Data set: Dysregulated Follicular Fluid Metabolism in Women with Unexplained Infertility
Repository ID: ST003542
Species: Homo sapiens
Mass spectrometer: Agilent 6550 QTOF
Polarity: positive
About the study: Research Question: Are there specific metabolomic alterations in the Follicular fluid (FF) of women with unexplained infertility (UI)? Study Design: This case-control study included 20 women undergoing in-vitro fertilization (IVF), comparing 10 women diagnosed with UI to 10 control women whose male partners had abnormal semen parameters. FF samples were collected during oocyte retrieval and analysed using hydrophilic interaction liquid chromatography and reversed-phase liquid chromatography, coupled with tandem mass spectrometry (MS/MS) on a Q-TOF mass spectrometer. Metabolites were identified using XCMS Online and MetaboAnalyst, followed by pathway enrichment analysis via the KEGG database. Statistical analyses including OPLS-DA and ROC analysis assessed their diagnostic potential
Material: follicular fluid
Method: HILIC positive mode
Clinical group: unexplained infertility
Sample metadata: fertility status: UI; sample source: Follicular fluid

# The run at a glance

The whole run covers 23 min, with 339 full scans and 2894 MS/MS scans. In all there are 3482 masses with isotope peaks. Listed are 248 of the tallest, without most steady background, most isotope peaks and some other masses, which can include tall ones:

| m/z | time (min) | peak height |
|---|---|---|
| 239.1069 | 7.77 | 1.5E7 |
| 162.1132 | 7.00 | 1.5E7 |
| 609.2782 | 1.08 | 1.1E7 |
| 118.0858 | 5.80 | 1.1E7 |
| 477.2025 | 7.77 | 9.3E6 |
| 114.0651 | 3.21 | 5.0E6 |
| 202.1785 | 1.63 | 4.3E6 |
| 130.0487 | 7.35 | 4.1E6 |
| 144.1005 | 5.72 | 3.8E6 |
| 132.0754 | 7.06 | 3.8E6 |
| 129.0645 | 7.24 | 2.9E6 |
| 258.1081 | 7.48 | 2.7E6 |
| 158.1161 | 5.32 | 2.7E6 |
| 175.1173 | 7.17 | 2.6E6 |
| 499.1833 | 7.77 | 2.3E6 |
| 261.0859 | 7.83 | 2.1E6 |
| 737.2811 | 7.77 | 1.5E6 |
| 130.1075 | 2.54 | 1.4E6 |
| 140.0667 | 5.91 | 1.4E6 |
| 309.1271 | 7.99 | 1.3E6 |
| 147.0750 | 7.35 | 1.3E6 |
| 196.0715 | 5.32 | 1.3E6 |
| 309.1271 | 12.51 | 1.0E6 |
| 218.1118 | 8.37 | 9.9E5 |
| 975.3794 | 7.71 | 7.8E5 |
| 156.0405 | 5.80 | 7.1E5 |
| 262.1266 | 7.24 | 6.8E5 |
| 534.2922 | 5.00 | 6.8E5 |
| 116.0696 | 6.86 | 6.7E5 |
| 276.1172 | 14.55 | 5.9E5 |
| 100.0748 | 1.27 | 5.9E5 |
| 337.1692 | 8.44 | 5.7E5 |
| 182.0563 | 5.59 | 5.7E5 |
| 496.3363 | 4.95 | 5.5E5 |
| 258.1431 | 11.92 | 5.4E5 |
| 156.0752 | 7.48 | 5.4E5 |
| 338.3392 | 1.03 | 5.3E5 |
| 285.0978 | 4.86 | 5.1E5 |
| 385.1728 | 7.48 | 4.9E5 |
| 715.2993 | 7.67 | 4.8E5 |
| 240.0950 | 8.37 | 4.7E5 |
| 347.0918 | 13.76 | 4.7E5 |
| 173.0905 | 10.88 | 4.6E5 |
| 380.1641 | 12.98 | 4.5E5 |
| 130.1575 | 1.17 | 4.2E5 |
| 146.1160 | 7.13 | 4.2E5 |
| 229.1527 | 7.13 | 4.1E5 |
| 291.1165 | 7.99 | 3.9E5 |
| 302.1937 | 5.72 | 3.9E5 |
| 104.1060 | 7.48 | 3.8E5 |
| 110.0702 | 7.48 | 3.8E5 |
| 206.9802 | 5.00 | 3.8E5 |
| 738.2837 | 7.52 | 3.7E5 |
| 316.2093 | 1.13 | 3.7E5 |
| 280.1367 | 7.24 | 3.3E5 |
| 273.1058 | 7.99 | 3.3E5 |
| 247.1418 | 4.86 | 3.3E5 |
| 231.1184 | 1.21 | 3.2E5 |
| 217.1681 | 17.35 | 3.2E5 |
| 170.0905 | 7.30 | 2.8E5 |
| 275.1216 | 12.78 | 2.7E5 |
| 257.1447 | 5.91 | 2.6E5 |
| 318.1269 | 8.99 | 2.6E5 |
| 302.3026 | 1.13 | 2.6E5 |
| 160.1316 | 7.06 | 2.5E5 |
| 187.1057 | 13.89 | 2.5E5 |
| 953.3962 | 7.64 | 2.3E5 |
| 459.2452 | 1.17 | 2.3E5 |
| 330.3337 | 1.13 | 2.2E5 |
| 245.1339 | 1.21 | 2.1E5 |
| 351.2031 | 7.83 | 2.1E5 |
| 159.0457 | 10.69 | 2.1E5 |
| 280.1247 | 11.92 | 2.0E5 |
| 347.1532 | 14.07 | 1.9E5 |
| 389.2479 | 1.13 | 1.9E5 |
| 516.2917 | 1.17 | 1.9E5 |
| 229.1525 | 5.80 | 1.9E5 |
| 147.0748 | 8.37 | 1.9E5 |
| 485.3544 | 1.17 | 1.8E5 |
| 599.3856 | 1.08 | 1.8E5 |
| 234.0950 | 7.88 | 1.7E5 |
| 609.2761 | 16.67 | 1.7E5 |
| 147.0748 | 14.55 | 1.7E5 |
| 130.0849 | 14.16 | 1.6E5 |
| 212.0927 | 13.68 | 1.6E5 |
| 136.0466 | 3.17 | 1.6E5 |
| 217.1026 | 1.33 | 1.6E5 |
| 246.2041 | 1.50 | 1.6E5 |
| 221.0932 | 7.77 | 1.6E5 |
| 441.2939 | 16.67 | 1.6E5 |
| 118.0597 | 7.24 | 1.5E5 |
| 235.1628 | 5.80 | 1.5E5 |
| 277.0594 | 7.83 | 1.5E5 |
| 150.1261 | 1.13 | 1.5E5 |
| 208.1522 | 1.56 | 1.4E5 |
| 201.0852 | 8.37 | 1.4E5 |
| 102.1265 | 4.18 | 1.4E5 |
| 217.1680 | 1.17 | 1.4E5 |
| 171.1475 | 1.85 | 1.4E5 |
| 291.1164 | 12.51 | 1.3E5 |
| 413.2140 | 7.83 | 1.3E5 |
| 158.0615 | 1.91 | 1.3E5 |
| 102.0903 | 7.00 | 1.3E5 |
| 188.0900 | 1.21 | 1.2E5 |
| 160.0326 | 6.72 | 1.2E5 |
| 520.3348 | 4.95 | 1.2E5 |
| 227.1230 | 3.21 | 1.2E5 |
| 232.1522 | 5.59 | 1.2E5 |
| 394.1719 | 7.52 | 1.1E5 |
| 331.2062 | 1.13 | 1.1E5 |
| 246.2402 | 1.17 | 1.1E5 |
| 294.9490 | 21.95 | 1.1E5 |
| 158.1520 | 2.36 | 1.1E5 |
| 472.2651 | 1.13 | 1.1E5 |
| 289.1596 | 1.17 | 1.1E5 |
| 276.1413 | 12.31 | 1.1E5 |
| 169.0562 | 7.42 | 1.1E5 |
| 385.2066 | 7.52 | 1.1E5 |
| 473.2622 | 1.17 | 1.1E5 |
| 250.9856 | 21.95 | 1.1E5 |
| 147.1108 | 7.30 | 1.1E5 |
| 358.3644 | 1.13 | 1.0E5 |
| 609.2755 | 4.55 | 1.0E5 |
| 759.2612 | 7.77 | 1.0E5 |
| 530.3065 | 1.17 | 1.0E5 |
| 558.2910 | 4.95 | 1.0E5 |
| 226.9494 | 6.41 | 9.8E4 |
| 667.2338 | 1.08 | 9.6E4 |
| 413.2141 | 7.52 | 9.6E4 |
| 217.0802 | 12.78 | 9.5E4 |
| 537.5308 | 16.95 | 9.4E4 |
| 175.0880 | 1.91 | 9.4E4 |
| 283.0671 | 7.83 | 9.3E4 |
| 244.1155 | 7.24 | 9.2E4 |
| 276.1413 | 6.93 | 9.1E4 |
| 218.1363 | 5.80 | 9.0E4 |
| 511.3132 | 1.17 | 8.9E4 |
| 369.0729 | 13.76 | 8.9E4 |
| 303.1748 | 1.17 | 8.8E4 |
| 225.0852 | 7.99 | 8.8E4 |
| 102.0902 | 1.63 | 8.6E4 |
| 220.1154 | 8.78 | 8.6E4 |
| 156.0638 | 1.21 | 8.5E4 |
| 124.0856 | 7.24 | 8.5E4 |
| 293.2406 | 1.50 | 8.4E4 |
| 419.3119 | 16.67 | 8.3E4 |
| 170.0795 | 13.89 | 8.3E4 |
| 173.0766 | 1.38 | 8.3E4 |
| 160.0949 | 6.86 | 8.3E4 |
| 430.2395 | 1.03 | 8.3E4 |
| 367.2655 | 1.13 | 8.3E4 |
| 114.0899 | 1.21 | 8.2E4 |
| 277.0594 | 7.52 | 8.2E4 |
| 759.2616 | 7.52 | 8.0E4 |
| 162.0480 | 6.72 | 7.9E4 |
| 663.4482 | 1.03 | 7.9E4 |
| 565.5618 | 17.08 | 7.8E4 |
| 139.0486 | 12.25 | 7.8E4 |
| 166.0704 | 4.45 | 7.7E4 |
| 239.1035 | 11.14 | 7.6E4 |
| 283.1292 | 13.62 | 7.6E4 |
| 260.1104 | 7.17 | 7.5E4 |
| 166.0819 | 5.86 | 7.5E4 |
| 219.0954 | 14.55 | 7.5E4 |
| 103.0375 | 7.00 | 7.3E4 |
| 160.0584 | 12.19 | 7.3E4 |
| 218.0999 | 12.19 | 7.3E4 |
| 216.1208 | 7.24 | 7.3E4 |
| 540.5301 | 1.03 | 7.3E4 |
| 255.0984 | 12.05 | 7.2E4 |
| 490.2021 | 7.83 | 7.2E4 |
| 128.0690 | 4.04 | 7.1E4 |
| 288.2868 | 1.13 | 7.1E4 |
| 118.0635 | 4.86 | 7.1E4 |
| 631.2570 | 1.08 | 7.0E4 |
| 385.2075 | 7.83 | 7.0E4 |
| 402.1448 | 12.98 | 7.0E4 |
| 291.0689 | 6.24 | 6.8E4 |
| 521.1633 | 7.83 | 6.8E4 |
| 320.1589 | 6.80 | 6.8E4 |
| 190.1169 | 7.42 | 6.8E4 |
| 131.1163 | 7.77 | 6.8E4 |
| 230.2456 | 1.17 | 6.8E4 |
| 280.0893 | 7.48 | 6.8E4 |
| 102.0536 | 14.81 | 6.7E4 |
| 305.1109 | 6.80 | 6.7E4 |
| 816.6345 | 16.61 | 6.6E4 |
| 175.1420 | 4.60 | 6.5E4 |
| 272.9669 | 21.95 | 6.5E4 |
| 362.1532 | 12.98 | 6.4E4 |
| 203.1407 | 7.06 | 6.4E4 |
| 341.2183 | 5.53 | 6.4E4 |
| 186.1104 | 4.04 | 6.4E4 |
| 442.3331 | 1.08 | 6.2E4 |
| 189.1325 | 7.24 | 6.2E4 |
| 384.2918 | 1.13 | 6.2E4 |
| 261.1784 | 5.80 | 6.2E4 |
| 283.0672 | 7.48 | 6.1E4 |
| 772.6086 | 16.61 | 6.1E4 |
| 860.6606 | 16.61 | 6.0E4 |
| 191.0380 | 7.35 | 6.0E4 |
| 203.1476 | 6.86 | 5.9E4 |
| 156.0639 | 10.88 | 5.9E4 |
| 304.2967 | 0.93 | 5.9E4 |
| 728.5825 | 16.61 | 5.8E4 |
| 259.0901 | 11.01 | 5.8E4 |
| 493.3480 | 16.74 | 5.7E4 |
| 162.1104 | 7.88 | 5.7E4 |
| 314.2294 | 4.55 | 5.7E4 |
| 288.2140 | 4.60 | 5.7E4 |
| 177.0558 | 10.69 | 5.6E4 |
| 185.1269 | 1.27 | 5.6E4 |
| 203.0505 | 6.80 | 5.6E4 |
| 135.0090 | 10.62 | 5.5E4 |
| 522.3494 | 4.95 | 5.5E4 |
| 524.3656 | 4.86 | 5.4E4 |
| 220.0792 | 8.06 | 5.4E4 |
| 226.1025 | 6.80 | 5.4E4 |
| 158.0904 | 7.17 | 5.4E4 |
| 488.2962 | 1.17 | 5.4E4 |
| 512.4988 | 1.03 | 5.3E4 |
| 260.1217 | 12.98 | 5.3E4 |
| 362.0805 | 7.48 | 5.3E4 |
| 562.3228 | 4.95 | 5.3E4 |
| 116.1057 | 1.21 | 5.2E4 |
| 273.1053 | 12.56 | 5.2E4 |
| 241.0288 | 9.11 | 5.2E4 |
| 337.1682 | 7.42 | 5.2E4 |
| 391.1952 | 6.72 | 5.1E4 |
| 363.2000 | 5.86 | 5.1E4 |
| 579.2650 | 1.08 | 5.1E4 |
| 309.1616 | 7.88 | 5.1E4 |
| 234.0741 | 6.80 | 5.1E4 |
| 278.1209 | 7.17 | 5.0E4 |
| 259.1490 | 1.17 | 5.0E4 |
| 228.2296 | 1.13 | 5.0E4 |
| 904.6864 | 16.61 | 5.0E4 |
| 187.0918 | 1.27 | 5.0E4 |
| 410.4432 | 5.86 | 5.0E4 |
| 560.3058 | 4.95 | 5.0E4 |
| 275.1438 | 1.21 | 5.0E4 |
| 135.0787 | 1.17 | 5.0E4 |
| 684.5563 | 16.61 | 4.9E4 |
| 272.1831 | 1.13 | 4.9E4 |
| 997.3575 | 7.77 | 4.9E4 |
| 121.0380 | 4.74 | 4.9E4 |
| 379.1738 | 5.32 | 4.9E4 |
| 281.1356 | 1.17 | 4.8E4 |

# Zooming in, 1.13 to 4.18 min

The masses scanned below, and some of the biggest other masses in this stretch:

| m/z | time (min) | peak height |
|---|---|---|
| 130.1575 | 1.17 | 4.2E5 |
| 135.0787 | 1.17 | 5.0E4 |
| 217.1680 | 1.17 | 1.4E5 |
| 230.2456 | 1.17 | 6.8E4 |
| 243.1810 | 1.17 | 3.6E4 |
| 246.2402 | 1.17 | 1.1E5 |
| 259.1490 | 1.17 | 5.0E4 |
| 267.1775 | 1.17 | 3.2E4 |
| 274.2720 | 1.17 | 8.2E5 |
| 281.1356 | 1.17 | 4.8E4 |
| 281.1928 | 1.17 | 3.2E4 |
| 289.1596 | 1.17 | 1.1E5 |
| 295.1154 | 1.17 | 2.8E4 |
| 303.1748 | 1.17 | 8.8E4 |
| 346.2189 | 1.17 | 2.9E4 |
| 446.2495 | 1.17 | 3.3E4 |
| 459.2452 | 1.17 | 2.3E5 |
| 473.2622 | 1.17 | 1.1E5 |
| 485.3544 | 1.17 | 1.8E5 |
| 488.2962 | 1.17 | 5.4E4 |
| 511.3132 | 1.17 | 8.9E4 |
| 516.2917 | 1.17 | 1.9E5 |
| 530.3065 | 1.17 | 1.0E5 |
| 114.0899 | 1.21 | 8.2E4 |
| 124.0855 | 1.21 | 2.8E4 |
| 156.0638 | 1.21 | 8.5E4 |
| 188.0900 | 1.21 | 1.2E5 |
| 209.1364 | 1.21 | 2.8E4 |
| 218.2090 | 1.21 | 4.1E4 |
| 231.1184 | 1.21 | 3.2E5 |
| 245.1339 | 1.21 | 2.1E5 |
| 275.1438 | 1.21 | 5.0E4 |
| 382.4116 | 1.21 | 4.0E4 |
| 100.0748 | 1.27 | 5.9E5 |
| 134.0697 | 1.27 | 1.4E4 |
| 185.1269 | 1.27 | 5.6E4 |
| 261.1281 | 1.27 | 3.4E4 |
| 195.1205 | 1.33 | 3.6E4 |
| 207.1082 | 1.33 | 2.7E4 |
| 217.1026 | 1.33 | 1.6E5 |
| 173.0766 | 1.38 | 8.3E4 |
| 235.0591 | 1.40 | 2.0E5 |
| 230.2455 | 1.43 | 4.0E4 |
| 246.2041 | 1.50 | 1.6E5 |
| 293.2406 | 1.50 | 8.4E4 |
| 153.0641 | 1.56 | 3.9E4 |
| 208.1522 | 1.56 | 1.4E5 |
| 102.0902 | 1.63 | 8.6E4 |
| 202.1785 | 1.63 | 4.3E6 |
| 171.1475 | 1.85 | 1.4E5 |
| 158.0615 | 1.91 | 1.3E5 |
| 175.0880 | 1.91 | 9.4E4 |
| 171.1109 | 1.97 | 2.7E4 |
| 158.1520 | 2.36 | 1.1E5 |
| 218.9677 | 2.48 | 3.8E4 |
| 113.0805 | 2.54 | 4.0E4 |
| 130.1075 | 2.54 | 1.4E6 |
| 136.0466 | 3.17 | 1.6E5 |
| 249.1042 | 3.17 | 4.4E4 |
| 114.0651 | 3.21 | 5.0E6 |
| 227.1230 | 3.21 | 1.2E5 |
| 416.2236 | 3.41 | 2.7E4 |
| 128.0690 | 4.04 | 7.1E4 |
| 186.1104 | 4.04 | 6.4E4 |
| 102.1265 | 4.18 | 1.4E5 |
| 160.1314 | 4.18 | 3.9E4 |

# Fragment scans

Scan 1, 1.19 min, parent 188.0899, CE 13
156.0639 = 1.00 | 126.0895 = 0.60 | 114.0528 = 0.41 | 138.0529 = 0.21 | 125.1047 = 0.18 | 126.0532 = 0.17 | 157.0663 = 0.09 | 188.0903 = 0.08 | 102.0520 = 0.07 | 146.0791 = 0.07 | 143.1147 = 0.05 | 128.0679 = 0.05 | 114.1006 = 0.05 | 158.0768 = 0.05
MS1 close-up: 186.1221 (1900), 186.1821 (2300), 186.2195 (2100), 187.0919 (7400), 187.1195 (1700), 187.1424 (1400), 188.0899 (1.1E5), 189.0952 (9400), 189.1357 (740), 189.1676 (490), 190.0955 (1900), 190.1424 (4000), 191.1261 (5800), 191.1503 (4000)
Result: Ion formula probably C8H14NO4+. Confidence 0.66.
Assigned peaks: 188.0903: C8H14NO4+ precursor | 156.0639: C7H10NO3+ | 146.0791: C6H12NO3+ | 138.0529: C7H8NO2+ | 126.0895: C7H12NO+ | 126.0532: C6H8NO2+

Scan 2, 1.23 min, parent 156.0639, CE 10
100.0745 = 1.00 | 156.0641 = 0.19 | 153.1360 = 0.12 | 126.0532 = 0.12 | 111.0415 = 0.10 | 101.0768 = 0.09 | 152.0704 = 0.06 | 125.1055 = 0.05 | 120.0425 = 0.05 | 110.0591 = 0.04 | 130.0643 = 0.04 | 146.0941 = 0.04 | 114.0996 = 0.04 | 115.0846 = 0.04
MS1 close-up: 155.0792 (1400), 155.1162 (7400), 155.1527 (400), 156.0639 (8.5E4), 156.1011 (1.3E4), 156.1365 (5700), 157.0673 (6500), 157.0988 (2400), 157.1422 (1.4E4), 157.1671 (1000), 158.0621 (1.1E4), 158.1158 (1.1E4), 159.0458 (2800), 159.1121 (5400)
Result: Elutes with scan 1, which has this ion among its fragments, so it may be a piece broken off in the ion source. Going by this scan only: Ion formula probably C7H10NO3+. Confidence 0.84.
Assigned peaks: 156.0641: C7H10NO3+ precursor | 126.0532: C6H8NO2+ | 120.0425: C7H6NO+ | 110.0591: C6H8NO+ | 100.0745: C5H10NO+

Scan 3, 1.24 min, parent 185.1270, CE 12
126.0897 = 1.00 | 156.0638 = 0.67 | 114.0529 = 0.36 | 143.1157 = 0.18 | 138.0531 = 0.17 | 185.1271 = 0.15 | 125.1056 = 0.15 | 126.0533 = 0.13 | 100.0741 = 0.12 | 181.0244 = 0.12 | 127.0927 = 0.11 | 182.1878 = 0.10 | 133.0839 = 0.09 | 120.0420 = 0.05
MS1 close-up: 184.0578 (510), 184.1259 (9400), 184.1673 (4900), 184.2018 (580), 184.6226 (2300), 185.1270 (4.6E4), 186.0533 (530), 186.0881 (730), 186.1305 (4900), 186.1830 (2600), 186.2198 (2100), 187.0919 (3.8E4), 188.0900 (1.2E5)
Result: Likely formula C9H16N2O2 ([M+H]+, ion C9H17N2O2+). Much of the strong signal is not assigned to this ion.

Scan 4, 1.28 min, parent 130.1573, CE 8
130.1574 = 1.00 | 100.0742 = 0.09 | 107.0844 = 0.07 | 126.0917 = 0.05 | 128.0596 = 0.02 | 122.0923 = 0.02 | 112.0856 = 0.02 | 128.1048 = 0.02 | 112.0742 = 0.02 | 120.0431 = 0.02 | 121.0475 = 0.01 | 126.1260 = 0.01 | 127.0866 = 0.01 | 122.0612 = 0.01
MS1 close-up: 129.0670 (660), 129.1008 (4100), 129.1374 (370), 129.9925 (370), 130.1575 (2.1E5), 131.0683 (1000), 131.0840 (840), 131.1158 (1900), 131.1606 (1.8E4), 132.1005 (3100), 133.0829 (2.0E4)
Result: Unknown.

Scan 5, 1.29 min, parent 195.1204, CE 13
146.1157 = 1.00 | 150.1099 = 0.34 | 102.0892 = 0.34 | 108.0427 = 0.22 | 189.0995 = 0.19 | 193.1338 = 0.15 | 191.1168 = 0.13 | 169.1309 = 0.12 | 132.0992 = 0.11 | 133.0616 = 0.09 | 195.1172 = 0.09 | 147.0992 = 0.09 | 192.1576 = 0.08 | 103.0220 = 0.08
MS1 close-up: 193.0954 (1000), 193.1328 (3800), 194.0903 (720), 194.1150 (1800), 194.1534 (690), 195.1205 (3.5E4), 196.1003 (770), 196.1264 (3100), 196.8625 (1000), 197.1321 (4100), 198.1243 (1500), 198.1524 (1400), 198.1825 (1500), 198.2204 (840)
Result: Unknown.

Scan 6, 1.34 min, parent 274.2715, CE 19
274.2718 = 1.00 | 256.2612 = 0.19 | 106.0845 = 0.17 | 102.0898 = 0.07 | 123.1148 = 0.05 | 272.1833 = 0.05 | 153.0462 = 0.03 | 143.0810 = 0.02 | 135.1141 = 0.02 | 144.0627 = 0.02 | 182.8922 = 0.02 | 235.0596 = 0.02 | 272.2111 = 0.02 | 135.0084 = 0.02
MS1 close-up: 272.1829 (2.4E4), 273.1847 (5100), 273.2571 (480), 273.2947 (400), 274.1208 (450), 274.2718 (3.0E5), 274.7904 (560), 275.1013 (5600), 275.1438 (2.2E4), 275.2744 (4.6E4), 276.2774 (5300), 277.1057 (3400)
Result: Ion formula probably C16H36NO2+. Confidence 0.87.
Assigned peaks: 274.2718: C16H36NO2+ precursor | 256.2612: C16H34NO+ | 123.1148: C9H15+ | 106.0845: C4H12NO2+ | 102.0898: C5H12NO+
Chance of each structure: Palmitic acid, CCCCCCCCCCCCCCCC(=O)O as [M+NH4]+: 0.25 | Lauryldiethanolamine, CCCCCCCCCCCCN(CCO)CCO as [M+H]+: 0.10 | something else: 0.65

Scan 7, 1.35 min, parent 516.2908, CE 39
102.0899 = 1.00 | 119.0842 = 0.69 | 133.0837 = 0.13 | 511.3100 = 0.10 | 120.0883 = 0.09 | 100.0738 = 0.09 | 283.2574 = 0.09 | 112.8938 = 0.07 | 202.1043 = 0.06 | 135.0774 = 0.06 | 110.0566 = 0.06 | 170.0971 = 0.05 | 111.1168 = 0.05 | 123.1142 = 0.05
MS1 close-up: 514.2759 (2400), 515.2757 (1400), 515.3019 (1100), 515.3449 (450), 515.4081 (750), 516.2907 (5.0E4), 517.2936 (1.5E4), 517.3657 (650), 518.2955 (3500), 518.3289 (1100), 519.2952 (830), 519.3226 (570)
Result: Small ions: 119.0842 C9H11+, 111.1168 C8H15+.

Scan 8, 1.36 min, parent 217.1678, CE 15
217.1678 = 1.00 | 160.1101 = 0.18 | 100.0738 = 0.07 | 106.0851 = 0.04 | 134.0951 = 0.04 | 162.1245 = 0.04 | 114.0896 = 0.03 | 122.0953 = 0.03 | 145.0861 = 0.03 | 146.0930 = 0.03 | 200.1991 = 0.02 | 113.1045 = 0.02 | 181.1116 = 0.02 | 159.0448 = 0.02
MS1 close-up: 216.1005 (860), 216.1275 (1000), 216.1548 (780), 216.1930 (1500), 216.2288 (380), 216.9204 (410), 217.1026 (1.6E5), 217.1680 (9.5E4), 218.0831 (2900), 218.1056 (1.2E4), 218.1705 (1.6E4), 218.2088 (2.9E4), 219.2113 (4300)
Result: Ion formula probably C14H21N2+. This scan alone may not settle the call. The spectrum may be mixed.

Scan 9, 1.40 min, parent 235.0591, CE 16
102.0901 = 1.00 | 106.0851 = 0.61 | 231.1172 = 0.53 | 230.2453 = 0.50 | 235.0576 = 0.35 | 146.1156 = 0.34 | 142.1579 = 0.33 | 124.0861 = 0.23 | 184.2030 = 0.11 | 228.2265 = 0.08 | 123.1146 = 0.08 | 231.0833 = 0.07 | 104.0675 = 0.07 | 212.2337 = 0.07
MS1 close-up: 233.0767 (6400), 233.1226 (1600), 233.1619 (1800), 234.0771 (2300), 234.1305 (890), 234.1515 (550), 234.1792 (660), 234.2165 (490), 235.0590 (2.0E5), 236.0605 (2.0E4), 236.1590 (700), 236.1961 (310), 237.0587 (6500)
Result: Small ions: 106.0851 C4H12NO2+.

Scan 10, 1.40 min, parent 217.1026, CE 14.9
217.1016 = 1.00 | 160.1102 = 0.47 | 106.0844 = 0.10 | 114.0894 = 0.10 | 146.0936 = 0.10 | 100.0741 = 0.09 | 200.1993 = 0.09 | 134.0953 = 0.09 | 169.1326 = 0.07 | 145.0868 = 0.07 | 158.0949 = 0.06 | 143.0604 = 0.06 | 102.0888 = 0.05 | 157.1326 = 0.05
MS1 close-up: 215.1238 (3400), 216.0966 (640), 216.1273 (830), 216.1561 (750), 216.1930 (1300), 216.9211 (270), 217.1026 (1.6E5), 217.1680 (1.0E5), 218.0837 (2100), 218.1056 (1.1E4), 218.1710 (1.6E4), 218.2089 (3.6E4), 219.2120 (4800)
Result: Small ions: 106.0844 C4H12NO2+.

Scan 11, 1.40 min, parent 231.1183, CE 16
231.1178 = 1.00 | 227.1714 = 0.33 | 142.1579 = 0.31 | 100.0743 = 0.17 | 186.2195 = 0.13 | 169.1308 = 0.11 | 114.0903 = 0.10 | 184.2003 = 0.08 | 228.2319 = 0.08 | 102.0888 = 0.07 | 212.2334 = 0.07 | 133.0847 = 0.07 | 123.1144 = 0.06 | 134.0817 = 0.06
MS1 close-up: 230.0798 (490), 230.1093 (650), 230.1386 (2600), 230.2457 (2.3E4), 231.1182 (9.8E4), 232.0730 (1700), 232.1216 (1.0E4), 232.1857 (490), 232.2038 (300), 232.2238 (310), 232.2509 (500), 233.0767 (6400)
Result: Unknown.

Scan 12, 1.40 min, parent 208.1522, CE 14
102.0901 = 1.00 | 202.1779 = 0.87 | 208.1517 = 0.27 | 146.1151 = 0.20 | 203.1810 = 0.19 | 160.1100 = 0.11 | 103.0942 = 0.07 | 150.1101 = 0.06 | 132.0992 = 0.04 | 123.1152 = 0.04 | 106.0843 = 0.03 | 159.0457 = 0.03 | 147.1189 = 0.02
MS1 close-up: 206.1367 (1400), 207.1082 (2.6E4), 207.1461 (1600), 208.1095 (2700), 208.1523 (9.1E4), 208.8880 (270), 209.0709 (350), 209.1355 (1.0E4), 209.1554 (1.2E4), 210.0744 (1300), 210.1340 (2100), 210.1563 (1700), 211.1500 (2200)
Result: Ion formula probably C9H22NO4+. The call may need more than this one scan.

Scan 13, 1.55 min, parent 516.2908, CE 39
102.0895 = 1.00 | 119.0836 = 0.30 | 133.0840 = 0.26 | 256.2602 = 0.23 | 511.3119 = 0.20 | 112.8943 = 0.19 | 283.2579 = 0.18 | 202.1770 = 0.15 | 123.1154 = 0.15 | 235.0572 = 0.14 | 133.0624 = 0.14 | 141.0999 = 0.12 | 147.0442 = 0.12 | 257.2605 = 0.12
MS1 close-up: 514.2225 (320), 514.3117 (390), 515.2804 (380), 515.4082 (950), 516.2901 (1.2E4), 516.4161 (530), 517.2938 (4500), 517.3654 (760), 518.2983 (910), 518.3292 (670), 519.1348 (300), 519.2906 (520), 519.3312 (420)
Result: Small ions: 123.1154 C9H15+.

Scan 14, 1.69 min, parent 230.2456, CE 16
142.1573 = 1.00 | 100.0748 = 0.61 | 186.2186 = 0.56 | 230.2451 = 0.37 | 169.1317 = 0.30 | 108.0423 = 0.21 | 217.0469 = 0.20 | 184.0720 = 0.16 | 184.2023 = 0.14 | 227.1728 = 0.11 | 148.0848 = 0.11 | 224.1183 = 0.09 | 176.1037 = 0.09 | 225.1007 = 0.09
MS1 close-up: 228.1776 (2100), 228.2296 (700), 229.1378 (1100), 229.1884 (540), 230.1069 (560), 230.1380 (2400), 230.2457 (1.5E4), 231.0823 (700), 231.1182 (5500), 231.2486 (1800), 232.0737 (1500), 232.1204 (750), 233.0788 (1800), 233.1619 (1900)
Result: Ion formula probably C14H32NO+.

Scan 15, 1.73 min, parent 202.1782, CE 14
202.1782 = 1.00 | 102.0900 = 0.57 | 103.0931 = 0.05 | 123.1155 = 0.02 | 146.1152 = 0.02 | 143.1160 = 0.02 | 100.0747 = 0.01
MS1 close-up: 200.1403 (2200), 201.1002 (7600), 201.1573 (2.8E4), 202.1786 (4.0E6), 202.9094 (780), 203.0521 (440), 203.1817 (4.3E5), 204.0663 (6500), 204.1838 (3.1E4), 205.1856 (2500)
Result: [M+H]+ of C11H23NO2, probably 4-Hydroxy-1-(2-hydroxyethyl)-2,2,6,6-tetramethylpiperidine, CC1(C)CC(O)CC(C)(C)N1CCO. Confidence 0.71. Likely class: Piperidines.
Assigned peaks: 202.1782: C11H24NO2+ precursor | 102.0900: C5H12NO+
Chance of each structure for C11H23NO2 [M+H]+: 4-Hydroxy-1-(2-hydroxyethyl)-2,2,6,6-tetramethylpiperidine, CC1(C)CC(O)CC(C)(C)N1CCO: 0.71 | 1-(2-hydroxyethyl)-2,2,5,6-tetramethylpiperidin-4-ol, CC1C(O)CC(C)(C)N(CCO)C1C: 0.03 | something else: 0.26

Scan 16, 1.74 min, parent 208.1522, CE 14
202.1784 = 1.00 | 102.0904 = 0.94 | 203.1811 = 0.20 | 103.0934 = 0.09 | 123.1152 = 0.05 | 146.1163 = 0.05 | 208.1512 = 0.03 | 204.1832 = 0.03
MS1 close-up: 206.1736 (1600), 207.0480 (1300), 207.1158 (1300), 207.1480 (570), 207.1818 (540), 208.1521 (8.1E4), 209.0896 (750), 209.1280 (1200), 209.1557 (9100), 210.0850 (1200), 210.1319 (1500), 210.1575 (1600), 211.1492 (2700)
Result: Ion formula probably C9H22NO4+. This scan alone may not settle the call. Much of the strong signal is not assigned to this ion.

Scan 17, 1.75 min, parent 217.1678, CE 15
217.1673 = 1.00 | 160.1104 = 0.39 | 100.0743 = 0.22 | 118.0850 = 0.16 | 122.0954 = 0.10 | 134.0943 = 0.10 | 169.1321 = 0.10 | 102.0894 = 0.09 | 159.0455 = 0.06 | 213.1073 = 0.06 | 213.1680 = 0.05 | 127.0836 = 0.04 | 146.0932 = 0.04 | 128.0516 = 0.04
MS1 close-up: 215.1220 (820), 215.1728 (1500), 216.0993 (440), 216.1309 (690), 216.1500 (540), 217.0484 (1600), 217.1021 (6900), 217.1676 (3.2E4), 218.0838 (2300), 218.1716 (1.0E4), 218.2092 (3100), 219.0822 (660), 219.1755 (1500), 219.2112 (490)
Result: Ion formula probably C14H21N2+. This scan alone may not settle the call.

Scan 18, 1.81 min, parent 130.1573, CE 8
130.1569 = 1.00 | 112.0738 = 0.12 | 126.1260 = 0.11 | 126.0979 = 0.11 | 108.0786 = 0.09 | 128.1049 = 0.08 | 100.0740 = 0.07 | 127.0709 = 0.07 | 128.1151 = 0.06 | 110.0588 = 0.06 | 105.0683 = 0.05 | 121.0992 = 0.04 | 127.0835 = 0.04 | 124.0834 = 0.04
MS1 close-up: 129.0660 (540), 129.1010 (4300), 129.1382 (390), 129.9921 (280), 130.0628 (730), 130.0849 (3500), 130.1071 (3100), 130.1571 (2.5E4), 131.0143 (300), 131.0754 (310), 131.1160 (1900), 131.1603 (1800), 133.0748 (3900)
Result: Unknown.

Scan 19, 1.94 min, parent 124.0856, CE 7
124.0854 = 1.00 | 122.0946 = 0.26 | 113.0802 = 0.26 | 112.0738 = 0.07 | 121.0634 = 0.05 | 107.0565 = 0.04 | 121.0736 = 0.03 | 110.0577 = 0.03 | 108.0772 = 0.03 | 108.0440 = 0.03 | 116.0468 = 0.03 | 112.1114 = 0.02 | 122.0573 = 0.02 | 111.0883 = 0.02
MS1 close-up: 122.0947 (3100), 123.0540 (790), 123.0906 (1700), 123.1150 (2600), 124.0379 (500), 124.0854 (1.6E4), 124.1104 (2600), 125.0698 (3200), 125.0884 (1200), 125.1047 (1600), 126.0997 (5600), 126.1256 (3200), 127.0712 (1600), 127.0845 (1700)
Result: No confident match or formula.

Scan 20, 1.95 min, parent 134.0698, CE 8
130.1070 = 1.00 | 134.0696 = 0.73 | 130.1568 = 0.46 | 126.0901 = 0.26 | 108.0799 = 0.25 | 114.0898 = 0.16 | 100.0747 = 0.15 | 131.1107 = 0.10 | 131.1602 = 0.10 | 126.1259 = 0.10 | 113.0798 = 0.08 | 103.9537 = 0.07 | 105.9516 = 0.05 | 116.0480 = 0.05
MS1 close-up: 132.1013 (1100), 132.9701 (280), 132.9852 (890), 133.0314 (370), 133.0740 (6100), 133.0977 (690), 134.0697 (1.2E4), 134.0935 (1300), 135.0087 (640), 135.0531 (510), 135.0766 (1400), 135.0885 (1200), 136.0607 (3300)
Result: Unassigned.

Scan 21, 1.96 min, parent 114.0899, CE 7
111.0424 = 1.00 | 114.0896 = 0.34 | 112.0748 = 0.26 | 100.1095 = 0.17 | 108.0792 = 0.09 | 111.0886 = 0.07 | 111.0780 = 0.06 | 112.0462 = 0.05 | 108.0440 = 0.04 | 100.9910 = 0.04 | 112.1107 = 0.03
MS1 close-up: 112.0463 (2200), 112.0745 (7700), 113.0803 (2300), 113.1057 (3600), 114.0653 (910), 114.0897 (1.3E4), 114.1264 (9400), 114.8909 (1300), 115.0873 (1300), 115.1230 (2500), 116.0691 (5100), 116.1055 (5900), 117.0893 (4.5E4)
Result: Ion formula probably C6H12NO+. May be an in-source fragment. Much of the strong signal is not assigned to this ion.

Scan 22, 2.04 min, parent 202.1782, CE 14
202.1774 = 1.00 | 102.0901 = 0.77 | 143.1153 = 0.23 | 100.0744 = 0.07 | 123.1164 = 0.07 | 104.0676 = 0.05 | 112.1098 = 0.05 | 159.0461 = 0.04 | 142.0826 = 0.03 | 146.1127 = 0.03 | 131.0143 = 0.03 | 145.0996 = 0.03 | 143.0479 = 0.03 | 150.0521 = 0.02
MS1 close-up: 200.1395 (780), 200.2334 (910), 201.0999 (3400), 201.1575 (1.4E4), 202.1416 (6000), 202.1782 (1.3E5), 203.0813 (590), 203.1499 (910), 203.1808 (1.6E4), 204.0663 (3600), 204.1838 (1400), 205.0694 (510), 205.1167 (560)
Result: Tentatively 4-Hydroxy-1-(2-hydroxyethyl)-2,2,6,6-tetramethylpiperidine, CC1(C)CC(O)CC(C)(C)N1CCO or a related isomer (C11H23NO2, [M+H]+). Confidence 0.58.
Assigned peaks: 202.1774: C11H24NO2+ precursor | 123.1164: C9H15+ | 102.0901: C5H12NO+ | 100.0744: C5H10NO+
Chance of each structure for C11H23NO2 [M+H]+: 4-Hydroxy-1-(2-hydroxyethyl)-2,2,6,6-tetramethylpiperidine, CC1(C)CC(O)CC(C)(C)N1CCO: 0.43 | something else: 0.57

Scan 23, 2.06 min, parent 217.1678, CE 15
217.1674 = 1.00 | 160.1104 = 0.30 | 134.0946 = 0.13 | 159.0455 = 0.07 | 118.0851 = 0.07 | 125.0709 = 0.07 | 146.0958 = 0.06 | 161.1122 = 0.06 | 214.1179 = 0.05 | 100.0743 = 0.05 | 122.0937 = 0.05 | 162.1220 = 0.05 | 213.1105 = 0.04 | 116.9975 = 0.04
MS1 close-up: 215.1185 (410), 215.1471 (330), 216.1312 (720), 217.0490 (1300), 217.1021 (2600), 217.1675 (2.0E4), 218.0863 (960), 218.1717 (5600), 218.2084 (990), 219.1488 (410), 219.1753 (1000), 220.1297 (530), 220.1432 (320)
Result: Small ions: 160.1104 C11H14N+, 146.0958 C10H12N+, 134.0946 C9H12N+. Formula candidates: C14H21N2+, score 0.10.

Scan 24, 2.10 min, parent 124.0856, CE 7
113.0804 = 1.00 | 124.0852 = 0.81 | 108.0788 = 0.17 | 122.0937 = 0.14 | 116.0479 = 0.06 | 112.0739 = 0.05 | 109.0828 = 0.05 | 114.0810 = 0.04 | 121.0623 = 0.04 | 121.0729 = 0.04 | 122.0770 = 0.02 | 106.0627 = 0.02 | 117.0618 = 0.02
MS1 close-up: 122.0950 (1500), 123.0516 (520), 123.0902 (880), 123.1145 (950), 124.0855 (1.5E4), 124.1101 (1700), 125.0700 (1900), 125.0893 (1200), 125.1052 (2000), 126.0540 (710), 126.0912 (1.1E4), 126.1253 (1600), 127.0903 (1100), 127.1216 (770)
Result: Ion formula probably C6H10N3+. The call may need more than this one scan. Much of the strong signal is not assigned to this ion.

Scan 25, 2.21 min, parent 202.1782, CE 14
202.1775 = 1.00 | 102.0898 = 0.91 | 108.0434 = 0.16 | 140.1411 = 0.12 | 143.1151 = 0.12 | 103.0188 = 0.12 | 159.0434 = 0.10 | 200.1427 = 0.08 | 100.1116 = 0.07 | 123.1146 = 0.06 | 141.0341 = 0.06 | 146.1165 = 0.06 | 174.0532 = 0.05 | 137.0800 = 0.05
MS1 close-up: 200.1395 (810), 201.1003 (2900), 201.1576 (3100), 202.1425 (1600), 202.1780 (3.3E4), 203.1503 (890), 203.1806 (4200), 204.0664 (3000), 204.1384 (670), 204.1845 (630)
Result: Ion formula probably C11H24NO2+. Confidence 0.90.
Assigned peaks: 202.1775: C11H24NO2+ precursor | 146.1165: C7H16NO2+ | 102.0898: C5H12NO+ | 100.1116: C6H14N+
Chance of each structure for C11H23NO2 [M+H]+: 4-Hydroxy-1-(2-hydroxyethyl)-2,2,6,6-tetramethylpiperidine, CC1(C)CC(O)CC(C)(C)N1CCO: 0.14 | something else: 0.86

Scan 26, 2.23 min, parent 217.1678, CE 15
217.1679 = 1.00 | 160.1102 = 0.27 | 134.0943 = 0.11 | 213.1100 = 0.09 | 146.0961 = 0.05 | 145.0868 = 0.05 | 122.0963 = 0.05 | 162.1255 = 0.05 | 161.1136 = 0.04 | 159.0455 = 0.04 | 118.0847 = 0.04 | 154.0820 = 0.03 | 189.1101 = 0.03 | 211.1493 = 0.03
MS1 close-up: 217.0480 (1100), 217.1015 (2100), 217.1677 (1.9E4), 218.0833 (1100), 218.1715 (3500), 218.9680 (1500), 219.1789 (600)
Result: Ion formula probably C14H21N2+. Confidence 0.58.
Assigned peaks: 217.1679: C14H21N2+ precursor | 162.1255: C11H16N+ | 160.1102: C11H14N+ | 146.0961: C10H12N+ | 145.0868: C10H11N+• | 122.0963: C8H12N+

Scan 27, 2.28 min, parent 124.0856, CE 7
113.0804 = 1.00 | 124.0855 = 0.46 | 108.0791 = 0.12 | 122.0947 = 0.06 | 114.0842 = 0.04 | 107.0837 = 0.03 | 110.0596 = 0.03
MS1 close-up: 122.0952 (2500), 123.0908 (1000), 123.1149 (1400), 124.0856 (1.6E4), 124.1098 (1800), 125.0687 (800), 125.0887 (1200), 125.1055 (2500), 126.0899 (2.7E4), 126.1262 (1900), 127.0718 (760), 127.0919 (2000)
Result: Unassigned.

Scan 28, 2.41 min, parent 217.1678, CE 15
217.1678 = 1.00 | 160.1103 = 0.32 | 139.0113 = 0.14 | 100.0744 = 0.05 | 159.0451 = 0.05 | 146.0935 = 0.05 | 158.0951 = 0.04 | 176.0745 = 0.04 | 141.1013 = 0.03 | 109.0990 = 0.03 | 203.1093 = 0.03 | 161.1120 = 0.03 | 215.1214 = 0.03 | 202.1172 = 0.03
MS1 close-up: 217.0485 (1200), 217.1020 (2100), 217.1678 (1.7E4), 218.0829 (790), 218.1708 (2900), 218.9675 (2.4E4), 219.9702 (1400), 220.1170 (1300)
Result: Losses from the precursor: C3H9N to 158.0951. Small ions: 160.1103 C11H14N+, 158.0951 C11H12N+.

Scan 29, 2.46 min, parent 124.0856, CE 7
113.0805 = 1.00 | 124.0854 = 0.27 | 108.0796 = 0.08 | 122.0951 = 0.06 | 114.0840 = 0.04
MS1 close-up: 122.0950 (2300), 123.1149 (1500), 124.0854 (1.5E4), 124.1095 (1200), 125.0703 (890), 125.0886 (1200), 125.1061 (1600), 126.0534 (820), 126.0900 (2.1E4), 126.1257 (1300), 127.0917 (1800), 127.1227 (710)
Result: No confident match or formula.

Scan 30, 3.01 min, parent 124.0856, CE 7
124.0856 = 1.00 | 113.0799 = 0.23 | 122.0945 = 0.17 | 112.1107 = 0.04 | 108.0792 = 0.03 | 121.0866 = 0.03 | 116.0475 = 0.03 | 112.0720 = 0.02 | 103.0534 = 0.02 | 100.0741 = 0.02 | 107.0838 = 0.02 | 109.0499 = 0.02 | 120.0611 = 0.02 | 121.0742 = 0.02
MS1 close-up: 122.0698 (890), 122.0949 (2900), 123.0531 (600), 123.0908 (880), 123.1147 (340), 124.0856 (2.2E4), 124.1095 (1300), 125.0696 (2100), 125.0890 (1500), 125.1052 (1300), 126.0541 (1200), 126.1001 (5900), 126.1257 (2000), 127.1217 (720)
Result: Small ions: 107.0838 C8H11+.

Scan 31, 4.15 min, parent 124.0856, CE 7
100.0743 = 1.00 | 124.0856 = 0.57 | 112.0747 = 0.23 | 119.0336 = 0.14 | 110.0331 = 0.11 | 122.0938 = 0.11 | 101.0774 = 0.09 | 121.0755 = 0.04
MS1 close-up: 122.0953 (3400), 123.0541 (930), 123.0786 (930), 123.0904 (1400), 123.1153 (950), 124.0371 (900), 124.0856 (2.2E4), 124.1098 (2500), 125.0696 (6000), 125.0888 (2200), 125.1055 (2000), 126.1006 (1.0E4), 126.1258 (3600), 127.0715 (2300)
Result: Ion formula probably C6H10N3+. The call may need more than this one scan. Much of the strong signal is not assigned to this ion.

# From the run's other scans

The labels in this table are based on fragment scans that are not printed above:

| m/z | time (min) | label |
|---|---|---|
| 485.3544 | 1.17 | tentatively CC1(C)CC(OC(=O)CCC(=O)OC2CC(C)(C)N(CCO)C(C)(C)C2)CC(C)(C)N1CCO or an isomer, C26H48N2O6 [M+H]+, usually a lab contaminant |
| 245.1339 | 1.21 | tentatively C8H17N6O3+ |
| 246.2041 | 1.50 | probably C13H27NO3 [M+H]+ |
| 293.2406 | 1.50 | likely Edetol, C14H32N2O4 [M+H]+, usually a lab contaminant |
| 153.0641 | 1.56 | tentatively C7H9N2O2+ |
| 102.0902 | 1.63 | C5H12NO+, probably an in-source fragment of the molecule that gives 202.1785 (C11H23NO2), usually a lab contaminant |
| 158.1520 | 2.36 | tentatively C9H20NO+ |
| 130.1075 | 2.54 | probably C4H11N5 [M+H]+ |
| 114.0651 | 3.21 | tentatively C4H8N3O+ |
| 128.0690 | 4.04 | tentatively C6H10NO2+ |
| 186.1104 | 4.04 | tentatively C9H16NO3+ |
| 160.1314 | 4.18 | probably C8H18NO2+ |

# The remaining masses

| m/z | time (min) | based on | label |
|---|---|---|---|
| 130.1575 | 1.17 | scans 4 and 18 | unassigned |
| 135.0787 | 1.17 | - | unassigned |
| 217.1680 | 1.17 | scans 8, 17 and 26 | tentatively C14H21N2+ (the spectrum may be mixed) |
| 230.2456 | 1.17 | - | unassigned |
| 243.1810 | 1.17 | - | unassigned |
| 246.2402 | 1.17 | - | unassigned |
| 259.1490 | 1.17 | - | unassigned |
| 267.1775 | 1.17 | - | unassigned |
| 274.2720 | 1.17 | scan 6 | tentatively C16H36NO2+ |
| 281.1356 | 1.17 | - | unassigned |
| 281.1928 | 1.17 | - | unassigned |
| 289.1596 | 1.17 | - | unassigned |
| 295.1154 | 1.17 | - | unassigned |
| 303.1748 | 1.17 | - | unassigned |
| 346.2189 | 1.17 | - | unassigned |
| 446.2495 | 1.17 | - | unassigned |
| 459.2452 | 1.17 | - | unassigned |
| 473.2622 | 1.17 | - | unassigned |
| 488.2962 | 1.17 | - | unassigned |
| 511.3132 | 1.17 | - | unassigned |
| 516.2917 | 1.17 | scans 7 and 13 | unassigned |
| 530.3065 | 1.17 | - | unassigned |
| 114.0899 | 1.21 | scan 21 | tentatively C6H12NO+ (the spectrum may be mixed) |
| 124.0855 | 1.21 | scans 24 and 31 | tentatively C6H10N3+ (the spectrum may be mixed) |
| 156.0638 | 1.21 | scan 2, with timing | C7H10NO3+, probably an in-source fragment of the molecule that gives 188.0900 (tentatively C8H14NO4+) |
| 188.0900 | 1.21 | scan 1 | tentatively C8H14NO4+ |
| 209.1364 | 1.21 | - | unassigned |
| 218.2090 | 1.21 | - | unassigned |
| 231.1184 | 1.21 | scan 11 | unassigned |
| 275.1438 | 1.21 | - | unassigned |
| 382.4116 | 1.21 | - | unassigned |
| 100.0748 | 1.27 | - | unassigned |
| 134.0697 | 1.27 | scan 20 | unassigned |
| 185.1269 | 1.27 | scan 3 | probably C9H16N2O2 [M+H]+ (the spectrum may be mixed) |
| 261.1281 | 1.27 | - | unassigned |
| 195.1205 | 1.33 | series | probably a PEG-type polymer or detergent, one of a series with steps of C2H4O |
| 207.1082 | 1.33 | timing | probably [M+Na]+ of the molecule that gives 185.1269 (C9H16N2O2) |
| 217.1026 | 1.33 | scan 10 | unassigned |
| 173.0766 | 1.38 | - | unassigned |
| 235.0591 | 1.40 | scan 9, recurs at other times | unassigned (perhaps background, or a peak's tail) |
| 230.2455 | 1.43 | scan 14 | tentatively C14H32NO+ |
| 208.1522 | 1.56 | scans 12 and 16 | tentatively C9H22NO4+ |
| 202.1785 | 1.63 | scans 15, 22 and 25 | likely 4-Hydroxy-1-(2-hydroxyethyl)-2,2,6,6-tetramethylpiperidine, C11H23NO2 [M+H]+, usually a lab contaminant |
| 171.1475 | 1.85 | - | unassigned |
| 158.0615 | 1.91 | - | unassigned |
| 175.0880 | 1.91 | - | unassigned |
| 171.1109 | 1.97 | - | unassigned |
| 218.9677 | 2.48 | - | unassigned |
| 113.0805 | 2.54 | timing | probably [M+H-NH3]+ of the molecule that gives 130.1075 (C4H11N5) |
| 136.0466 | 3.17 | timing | probably [M+Na]+ of the molecule that gives 114.0651 (tentatively C4H7N3O) |
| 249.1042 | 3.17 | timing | probably [2M+Na]+ of the molecule that gives 114.0651 (tentatively C4H7N3O) |
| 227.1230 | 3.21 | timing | probably [2M+H]+ of the molecule that gives 114.0651 (tentatively C4H7N3O) |
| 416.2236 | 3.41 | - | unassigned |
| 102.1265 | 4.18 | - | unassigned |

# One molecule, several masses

- At 1.27 min, 2 masses probably come from one molecule, C9H16N2O2: 185.1269 [M+H]+ and 207.1082 [M+Na]+.
- At 1.63 min, 2 masses probably come from one molecule, likely 4-Hydroxy-1-(2-hydroxyethyl)-2,2,6,6-tetramethylpiperidine (C11H23NO2), usually a lab contaminant: 202.1785 [M+H]+ and 102.0902 fragment.
- At 2.54 min, 2 masses probably come from one molecule, C4H11N5: 130.1075 [M+H]+ and 113.0805 [M+H-NH3]+.
- At 3.21 min, 4 masses probably come from one molecule, C4H7N3O: 114.0651 [M+H]+, 136.0466 [M+Na]+, 227.1230 [2M+H]+ and 249.1042 [2M+Na]+.